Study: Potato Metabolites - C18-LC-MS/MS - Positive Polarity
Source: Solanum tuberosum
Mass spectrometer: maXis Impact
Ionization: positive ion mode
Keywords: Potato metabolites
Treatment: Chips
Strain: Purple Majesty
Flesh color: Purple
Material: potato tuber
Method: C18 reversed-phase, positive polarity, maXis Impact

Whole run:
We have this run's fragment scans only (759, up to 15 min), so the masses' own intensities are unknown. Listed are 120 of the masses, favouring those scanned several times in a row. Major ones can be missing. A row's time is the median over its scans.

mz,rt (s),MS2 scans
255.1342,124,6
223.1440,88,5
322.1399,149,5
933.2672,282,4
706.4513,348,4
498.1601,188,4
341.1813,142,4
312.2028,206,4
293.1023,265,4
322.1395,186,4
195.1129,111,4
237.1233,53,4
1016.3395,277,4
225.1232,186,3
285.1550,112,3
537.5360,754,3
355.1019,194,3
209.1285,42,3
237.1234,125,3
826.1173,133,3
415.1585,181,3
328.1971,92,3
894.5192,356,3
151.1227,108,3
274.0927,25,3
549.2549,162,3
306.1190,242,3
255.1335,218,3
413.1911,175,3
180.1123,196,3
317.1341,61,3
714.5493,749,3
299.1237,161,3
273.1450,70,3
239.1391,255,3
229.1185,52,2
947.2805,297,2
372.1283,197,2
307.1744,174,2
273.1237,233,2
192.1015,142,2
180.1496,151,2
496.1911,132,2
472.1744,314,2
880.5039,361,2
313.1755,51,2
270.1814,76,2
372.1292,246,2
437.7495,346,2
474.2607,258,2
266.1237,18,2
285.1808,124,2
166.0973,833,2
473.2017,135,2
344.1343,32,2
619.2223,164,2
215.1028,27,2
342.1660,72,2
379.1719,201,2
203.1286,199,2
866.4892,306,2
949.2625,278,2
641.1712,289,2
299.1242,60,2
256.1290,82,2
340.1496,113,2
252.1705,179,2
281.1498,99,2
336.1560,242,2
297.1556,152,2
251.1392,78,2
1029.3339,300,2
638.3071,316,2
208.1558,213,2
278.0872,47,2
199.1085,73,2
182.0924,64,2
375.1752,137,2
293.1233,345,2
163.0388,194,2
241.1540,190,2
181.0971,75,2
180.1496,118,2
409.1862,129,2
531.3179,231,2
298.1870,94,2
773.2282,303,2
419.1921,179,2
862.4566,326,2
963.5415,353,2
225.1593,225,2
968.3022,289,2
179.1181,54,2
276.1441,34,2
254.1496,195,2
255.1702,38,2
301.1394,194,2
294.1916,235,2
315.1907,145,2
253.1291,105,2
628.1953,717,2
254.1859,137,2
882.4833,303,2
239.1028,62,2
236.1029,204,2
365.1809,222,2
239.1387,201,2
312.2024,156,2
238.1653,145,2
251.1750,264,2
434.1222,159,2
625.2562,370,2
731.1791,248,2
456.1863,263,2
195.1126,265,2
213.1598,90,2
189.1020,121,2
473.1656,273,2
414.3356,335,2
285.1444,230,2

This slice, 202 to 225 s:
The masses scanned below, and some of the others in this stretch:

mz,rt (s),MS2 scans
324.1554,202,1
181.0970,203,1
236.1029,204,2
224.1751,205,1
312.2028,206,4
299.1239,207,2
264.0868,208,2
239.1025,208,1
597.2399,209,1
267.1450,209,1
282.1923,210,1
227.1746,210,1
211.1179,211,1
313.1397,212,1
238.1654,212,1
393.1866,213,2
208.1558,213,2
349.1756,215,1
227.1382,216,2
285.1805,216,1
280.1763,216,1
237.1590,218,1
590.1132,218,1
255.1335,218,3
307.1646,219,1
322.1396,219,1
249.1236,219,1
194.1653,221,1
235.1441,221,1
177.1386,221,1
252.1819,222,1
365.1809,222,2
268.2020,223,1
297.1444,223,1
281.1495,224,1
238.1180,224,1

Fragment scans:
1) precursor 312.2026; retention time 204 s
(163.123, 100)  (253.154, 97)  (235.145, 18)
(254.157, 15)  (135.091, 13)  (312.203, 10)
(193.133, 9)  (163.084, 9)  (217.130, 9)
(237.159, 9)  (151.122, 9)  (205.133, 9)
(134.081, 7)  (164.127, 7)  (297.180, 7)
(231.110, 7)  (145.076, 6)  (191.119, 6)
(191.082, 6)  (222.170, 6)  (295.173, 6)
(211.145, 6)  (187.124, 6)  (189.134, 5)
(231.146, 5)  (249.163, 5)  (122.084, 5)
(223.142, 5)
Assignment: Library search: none. Candidate ion formulas, none certain: C14H26N5O3+ 0.86. Top candidate: [M+H]+ of C14H25N5O3. Assuming C14H26N5O3+: peaks explained: 253.154 C13H21N2O3+, 237.159 C13H21N2O2+, 235.145 C13H19N2O2+, 231.146 C9H19N4O3+, 222.170 C11H20N5+, 217.130 C8H17N4O3+, 211.145 C11H19N2O2+, 205.133 C12H17N2O+, 193.133 C11H17N2O+, 191.119 C11H15N2O+, 189.134 C7H17N4O2+, 187.124 C12H15N2+, 163.123 C10H15N2+, 163.084 C4H11N4O3+, 151.122 C9H15N2+, 145.076 C9H9N2+, 135.091 C8H11N2+, 134.081 C5H12NO3+.

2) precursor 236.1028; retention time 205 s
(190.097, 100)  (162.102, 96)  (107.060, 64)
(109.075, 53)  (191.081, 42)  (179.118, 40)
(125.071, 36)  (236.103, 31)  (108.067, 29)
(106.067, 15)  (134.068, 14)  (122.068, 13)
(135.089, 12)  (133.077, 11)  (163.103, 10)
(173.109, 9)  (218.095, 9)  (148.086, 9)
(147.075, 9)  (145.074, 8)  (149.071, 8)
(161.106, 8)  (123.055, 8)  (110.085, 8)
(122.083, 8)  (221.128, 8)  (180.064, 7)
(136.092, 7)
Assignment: Composition C11H14N3O3+; not identified further.
Peak assignments: m/z 107.060 C6H7N2+; m/z 108.067 C3H10NO3+; m/z 123.055 C6H7N2O+; m/z 125.071 C6H9N2O+; m/z 133.077 C8H9N2+; m/z 148.086 C8H10N3+ (C3H4O3 lost); m/z 149.071 C8H9N2O+ (C3H5NO2 lost); m/z 161.106 C10H13N2+ (CHNO3 lost); m/z 162.102 C9H12N3+ (C2H2O3 lost); m/z 180.064 C9H10NO3+ (C2H4N2 lost); m/z 190.097 C10H12N3O+ (CH2O2 lost); m/z 191.081 C10H11N2O2+ (CH3NO lost); m/z 236.103 C11H14N3O3+ precursor

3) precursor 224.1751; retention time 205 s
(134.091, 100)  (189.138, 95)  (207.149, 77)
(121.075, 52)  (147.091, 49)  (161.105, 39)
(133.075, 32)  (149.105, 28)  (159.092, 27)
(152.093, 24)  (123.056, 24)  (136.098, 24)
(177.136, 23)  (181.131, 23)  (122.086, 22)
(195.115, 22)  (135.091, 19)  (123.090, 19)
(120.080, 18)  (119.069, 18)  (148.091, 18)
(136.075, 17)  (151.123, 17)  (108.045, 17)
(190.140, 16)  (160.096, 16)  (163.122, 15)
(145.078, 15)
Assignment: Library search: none. No confident formula. Mass differences fit NH3 to 207.149, H2O + NH3 to 189.138. Small ions: 151.123 C9H15N2+, 108.045 C6H6NO+.

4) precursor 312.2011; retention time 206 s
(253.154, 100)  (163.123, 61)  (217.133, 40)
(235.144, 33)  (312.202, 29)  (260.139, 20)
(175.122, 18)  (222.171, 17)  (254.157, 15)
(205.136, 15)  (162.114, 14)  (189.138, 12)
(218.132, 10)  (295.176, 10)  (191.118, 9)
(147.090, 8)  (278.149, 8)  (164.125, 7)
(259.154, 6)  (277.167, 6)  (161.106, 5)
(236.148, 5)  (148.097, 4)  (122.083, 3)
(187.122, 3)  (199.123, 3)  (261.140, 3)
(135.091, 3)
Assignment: Tentative composition C14H26N5O3+.
Peak assignments: m/z 161.106 C10H13N2+; m/z 162.114 C10H14N2+•; m/z 163.123 C10H15N2+; m/z 175.122 C11H15N2+; m/z 189.138 C12H17N2+; m/z 191.118 C11H15N2O+; m/z 217.133 C13H17N2O+; m/z 222.171 C11H20N5+ (C3H6O3 lost); m/z 235.144 C13H19N2O2+ (CH7N3O lost); m/z 253.154 C13H21N2O3+ (CH5N3 lost); m/z 259.154 C14H19N4O+ (2 H2O + NH3 lost); m/z 277.167 C14H21N4O2+ (H2O + NH3 lost); m/z 295.176 C14H23N4O3+ (NH3 lost); m/z 312.202 C14H26N5O3+ precursor

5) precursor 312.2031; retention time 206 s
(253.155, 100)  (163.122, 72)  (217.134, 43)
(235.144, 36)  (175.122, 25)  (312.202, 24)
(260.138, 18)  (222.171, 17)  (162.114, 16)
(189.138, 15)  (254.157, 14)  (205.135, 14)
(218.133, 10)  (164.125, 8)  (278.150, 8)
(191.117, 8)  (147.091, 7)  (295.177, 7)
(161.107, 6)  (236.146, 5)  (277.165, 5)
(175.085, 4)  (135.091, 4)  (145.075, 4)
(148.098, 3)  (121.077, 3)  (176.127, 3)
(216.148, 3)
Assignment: Tentative composition C14H26N5O3+.
Peak assignments: m/z 147.091 C9H11N2+; m/z 161.107 C10H13N2+; m/z 162.114 C10H14N2+•; m/z 163.122 C10H15N2+; m/z 175.122 C11H15N2+; m/z 189.138 C12H17N2+; m/z 191.117 C11H15N2O+; m/z 205.135 C12H17N2O+; m/z 217.134 C13H17N2O+; m/z 222.171 C11H20N5+ (C3H6O3 lost); m/z 235.144 C13H19N2O2+ (CH7N3O lost); m/z 253.155 C13H21N2O3+ (CH5N3 lost); m/z 277.165 C14H21N4O2+ (H2O + NH3 lost); m/z 295.177 C14H23N4O3+ (NH3 lost); m/z 312.202 C14H26N5O3+ precursor

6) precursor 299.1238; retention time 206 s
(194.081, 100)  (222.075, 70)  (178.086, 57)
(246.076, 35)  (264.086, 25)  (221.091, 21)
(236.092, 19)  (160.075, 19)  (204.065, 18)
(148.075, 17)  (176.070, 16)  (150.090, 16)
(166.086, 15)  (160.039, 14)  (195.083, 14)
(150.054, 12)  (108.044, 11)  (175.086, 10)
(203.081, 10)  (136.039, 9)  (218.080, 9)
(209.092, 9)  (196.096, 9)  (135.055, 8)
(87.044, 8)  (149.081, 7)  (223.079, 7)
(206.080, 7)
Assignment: Tentative composition C13H19N2O6+.
Peak assignments: m/z 87.044 C4H7O2+; m/z 108.044 C6H6NO+; m/z 135.055 C7H7N2O+; m/z 136.039 C7H6NO2+; m/z 148.075 C9H10NO+; m/z 150.054 C8H8NO2+; m/z 150.090 C9H12NO+; m/z 160.039 C9H6NO2+; m/z 160.075 C10H10NO+; m/z 166.086 C9H12NO2+; m/z 175.086 C10H11N2O+; m/z 176.070 C10H10NO2+; m/z 178.086 C10H12NO2+; m/z 194.081 C10H12NO3+; m/z 196.096 C10H14NO3+; m/z 203.081 C11H11N2O2+; m/z 204.065 C11H10NO3+; m/z 206.080 C11H12NO3+ (C2H7NO3 lost); m/z 209.092 C10H13N2O3+ (C3H6O3 lost); m/z 218.080 C12H12NO3+; m/z 221.091 C11H13N2O3+ (C2H6O3 lost); m/z 222.075 C11H12NO4+ (C2H7NO2 lost); m/z 236.092 C12H14NO4+ (CH5NO2 lost); m/z 246.076 C13H12NO4+ (2 H2O + NH3 lost); m/z 264.086 C13H14NO5+ (H2O + NH3 lost)

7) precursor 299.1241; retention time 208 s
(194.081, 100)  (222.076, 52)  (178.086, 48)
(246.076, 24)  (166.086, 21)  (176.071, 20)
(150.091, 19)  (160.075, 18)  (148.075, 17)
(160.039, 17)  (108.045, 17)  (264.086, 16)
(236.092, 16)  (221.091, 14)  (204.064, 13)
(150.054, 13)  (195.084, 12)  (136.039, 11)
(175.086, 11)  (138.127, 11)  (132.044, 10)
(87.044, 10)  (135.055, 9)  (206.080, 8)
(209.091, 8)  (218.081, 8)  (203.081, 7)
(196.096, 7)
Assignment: Tentative composition C13H19N2O6+.
Peak assignments: m/z 87.044 C4H7O2+; m/z 108.045 C6H6NO+; m/z 132.044 C8H6NO+; m/z 135.055 C7H7N2O+; m/z 136.039 C7H6NO2+; m/z 138.127 C9H16N+; m/z 148.075 C9H10NO+; m/z 150.054 C8H8NO2+; m/z 150.091 C9H12NO+; m/z 160.039 C9H6NO2+; m/z 160.075 C10H10NO+; m/z 166.086 C9H12NO2+; m/z 175.086 C10H11N2O+; m/z 176.071 C10H10NO2+; m/z 178.086 C10H12NO2+; m/z 194.081 C10H12NO3+; m/z 196.096 C10H14NO3+; m/z 203.081 C11H11N2O2+; m/z 204.064 C11H10NO3+; m/z 206.080 C11H12NO3+ (C2H7NO3 lost); m/z 209.091 C10H13N2O3+ (C3H6O3 lost); m/z 218.081 C12H12NO3+; m/z 221.091 C11H13N2O3+ (C2H6O3 lost); m/z 222.076 C11H12NO4+ (C2H7NO2 lost); m/z 236.092 C12H14NO4+ (CH5NO2 lost); m/z 246.076 C13H12NO4+ (2 H2O + NH3 lost); m/z 264.086 C13H14NO5+ (H2O + NH3 lost)

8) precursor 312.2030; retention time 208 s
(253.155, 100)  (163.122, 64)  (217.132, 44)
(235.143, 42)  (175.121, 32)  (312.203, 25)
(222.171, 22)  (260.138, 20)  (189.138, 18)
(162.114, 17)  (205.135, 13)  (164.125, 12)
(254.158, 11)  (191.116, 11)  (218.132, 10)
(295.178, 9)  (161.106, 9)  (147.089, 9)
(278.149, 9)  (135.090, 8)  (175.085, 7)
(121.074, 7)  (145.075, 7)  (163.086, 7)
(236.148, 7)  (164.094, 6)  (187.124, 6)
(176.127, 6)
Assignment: Tentative composition C14H26N5O3+.
Peak assignments: m/z 145.075 C9H9N2+; m/z 161.106 C10H13N2+; m/z 162.114 C10H14N2+•; m/z 163.086 C9H11N2O+; m/z 163.122 C10H15N2+; m/z 164.094 C7H10N5+; m/z 187.124 C12H15N2+; m/z 189.138 C12H17N2+; m/z 217.132 C13H17N2O+; m/z 222.171 C11H20N5+ (C3H6O3 lost); m/z 235.143 C13H19N2O2+ (CH7N3O lost); m/z 253.155 C13H21N2O3+ (CH5N3 lost); m/z 295.178 C14H23N4O3+ (NH3 lost); m/z 312.203 C14H26N5O3+ precursor

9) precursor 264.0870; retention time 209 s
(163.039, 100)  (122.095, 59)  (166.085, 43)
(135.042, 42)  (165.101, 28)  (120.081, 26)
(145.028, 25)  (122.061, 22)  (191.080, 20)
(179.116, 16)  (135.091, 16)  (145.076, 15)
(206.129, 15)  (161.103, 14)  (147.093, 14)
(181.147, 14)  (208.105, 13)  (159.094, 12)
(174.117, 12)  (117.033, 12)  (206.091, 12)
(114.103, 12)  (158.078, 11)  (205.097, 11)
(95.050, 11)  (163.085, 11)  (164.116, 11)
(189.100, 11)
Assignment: Composition C13H14NO5+; not identified further.

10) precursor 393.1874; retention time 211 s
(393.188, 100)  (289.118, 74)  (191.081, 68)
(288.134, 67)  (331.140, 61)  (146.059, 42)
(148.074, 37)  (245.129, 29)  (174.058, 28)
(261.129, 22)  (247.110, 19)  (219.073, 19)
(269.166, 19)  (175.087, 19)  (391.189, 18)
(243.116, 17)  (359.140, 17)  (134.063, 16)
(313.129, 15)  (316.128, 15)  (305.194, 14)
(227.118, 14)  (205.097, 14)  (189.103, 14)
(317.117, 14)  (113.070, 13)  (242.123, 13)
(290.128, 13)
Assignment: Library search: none. No confident formula.

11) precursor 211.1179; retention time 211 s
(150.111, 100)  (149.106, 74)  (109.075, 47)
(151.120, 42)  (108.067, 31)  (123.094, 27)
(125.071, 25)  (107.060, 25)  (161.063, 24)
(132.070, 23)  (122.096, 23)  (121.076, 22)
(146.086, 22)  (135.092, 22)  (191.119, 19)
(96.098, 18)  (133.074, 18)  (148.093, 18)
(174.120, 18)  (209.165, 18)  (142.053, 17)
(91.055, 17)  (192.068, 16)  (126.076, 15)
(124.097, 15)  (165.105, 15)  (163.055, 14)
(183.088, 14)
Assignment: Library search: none. No confident formula.

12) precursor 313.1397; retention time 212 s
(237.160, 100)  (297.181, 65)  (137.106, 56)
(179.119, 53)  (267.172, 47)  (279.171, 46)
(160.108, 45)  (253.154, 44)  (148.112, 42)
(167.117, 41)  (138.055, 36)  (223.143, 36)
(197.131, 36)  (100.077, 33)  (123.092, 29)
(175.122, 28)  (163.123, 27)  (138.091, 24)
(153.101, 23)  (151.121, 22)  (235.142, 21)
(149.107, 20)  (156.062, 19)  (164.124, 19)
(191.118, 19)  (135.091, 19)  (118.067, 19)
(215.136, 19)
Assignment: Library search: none. No confident formula. Small ions: 163.123 C10H15N2+, 148.112 C10H14N+, 135.091 C8H11N2+, 123.092 C7H11N2+.

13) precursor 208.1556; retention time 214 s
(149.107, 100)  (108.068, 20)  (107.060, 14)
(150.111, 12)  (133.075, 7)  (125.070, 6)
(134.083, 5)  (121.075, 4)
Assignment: Likely formula C10H17N5 ([M+H]+, ion C10H18N5+).
Peak assignments: m/z 107.060 C6H7N2+; m/z 108.068 C6H8N2+•; m/z 121.075 C7H9N2+ (C3H9N3 lost); m/z 133.075 C8H9N2+ (C2H9N3 lost); m/z 149.107 C9H13N2+ (CH5N3 lost)

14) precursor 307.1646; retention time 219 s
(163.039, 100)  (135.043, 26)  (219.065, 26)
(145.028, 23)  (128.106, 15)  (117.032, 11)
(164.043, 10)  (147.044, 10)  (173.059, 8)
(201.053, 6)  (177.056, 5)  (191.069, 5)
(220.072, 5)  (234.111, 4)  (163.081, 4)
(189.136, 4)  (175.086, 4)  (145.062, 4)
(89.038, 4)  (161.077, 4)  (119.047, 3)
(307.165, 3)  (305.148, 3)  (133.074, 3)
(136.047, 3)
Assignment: Likely formula C16H22N2O4 ([M+H]+, ion C16H23N2O4+).
Peak assignments: m/z 117.032 C8H5O+; m/z 135.043 C8H7O2+; m/z 145.028 C9H5O2+; m/z 147.044 C9H7O2+; m/z 163.039 C9H7O3+; m/z 173.059 C11H9O2+; m/z 177.056 C10H9O3+; m/z 219.065 C12H11O4+ (C4H12N2 lost); m/z 234.111 C13H16NO3+ (C3H7NO lost); m/z 307.165 C16H23N2O4+ precursor

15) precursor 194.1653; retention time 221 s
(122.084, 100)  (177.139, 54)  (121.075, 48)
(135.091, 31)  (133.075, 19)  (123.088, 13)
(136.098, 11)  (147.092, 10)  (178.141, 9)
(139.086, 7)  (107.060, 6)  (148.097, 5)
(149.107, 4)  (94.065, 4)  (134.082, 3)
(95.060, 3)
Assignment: Likely formula C11H19N3 ([M+H]+, ion C11H20N3+).
Peak assignments: m/z 107.060 C6H7N2+ (C5H13N lost); m/z 121.075 C7H9N2+ (C4H11N lost); m/z 122.084 C7H10N2+•; m/z 135.091 C8H11N2+ (C3H9N lost); m/z 149.107 C9H13N2+ (C2H7N lost); m/z 177.139 C11H17N2+ (NH3 lost)

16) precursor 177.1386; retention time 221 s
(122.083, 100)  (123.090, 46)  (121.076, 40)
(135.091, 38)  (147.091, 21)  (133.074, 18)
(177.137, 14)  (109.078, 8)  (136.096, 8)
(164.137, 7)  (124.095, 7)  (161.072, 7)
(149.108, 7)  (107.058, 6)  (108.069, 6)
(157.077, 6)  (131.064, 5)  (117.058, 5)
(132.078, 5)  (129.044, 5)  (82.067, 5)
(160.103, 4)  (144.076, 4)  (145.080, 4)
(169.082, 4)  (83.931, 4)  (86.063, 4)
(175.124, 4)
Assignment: Elutes with scan 15, and the two masses fit one molecule, C11H19N3, as [M+H]+ there and [M+H-NH3]+ here. So this ion is probably C11H17N2+.
Peak assignments: m/z 121.076 C7H9N2+ (C4H8 lost); m/z 122.083 C7H10N2+•; m/z 135.091 C8H11N2+ (C3H6 lost); m/z 147.091 C9H11N2+ (C2H6 lost); m/z 149.108 C9H13N2+ (C2H4 lost); m/z 177.137 C11H17N2+ precursor

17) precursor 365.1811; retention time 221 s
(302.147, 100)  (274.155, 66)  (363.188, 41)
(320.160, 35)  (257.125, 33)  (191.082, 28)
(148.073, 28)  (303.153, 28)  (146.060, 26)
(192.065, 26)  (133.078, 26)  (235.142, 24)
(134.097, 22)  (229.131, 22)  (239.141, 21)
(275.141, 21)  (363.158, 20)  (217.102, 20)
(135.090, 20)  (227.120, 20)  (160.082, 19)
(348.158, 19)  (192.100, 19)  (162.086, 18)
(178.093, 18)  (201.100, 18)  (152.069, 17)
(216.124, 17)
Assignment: Tentative composition C17H25N4O5+. This scan alone may not settle the call.
Peak assignments: m/z 134.097 C9H12N+; m/z 135.090 C8H11N2+; m/z 146.060 C9H8NO+; m/z 162.086 C5H12N3O3+; m/z 191.082 C10H11N2O2+; m/z 192.065 C10H10NO3+; m/z 216.124 C10H18NO4+; m/z 235.142 C13H19N2O2+; m/z 239.141 C15H17N3+•; m/z 257.125 C10H17N4O4+; m/z 274.155 C15H20N3O2+ (C2H5NO3 lost); m/z 275.141 C15H19N2O3+ (C2H6N2O2 lost); m/z 302.147 C16H20N3O3+ (CH5NO2 lost); m/z 320.160 C16H22N3O4+ (CH3NO lost); m/z 348.158 C17H22N3O5+ (NH3 lost)

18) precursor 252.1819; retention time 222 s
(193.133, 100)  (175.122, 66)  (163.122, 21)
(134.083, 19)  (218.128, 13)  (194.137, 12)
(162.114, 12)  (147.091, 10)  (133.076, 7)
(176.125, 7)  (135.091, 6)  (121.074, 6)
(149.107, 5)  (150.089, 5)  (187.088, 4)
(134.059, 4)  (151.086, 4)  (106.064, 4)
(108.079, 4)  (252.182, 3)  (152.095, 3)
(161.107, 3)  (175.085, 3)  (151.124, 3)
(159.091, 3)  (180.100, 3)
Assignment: Likely formula C12H21N5O ([M+H]+, ion C12H22N5O+).
Peak assignments: m/z 133.076 C8H9N2+; m/z 134.083 C8H10N2+•; m/z 135.091 C8H11N2+; m/z 147.091 C9H11N2+; m/z 149.107 C9H13N2+; m/z 163.122 C10H15N2+ (C2H7N3O lost); m/z 175.122 C11H15N2+ (CH7N3O lost); m/z 193.133 C11H17N2O+ (CH5N3 lost); m/z 252.182 C12H22N5O+ precursor

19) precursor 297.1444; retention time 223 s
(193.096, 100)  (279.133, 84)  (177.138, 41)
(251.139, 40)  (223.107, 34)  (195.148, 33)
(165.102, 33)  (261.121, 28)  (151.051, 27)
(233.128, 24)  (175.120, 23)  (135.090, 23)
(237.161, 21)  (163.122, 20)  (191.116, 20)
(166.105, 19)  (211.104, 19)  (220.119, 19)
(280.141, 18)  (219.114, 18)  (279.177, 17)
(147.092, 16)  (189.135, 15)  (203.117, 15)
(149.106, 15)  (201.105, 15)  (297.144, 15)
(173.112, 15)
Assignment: Likely formula C14H20N2O5 ([M+H]+, ion C14H21N2O5+).
Peak assignments: m/z 135.090 C8H11N2+; m/z 147.092 C9H11N2+; m/z 149.106 C9H13N2+; m/z 151.051 C7H7N2O2+; m/z 165.102 C9H13N2O+; m/z 177.138 C11H17N2+; m/z 191.116 C11H15N2O+; m/z 193.096 C10H13N2O2+; m/z 195.148 C11H19N2O+; m/z 203.117 C12H15N2O+ (C2H6O4 lost); m/z 219.114 C12H15N2O2+ (C2H6O3 lost); m/z 220.119 C9H18NO5+ (C5H3N lost); m/z 223.107 C11H15N2O3+ (C3H6O2 lost); m/z 233.128 C13H17N2O2+ (CH2O2 + H2O lost); m/z 251.139 C13H19N2O3+ (CH2O2 lost); m/z 279.133 C14H19N2O4+ (H2O lost); m/z 280.141 C14H20N2O4+•; m/z 297.144 C14H21N2O5+ precursor
Candidates for C14H20N2O5 [M+H]+, with the chance of each: 14% CC(O)C1C(=O)N2C(C(=O)O)=C(C3CNCC3CO)CC12; 3% CC(O)C1C(=O)N2C(C(=O)O)=C(C3CNC(CO)C3)CC12; 83% not listed

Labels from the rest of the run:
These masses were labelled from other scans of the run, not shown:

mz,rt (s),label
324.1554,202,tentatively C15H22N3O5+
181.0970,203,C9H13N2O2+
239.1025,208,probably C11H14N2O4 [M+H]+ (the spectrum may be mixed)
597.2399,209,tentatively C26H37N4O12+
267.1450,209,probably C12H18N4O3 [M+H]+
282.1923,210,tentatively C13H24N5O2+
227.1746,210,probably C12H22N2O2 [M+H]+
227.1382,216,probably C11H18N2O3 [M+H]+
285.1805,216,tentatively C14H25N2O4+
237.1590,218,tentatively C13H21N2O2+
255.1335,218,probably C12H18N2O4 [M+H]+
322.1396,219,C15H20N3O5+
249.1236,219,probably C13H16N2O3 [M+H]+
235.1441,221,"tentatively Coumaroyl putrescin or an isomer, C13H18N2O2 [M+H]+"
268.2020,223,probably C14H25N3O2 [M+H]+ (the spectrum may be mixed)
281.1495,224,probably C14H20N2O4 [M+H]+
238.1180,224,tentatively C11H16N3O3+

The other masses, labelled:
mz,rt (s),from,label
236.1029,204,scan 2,C11H14N3O3+
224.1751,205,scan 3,unknown
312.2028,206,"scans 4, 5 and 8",tentatively C14H26N5O3+
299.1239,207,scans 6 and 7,tentatively C13H19N2O6+
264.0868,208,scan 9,probably C13H14NO5+
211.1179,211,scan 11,unknown
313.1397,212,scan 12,unknown
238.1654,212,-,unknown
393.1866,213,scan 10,unknown
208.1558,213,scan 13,probably C10H17N5 [M+H]+
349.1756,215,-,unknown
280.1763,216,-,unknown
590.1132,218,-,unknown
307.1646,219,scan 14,probably C16H22N2O4 [M+H]+
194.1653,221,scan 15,probably C11H19N3 [M+H]+
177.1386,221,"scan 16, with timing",probably [M+H-NH3]+ of the molecule that gives 194.1653 (C11H19N3)
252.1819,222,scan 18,probably C12H21N5O [M+H]+
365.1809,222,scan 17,tentatively C17H25N4O5+
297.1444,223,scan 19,probably C14H20N2O5 [M+H]+

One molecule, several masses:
- At 221 s, 2 masses probably come from one molecule, C11H19N3: 194.1653 [M+H]+ and 177.1386 [M+H-NH3]+.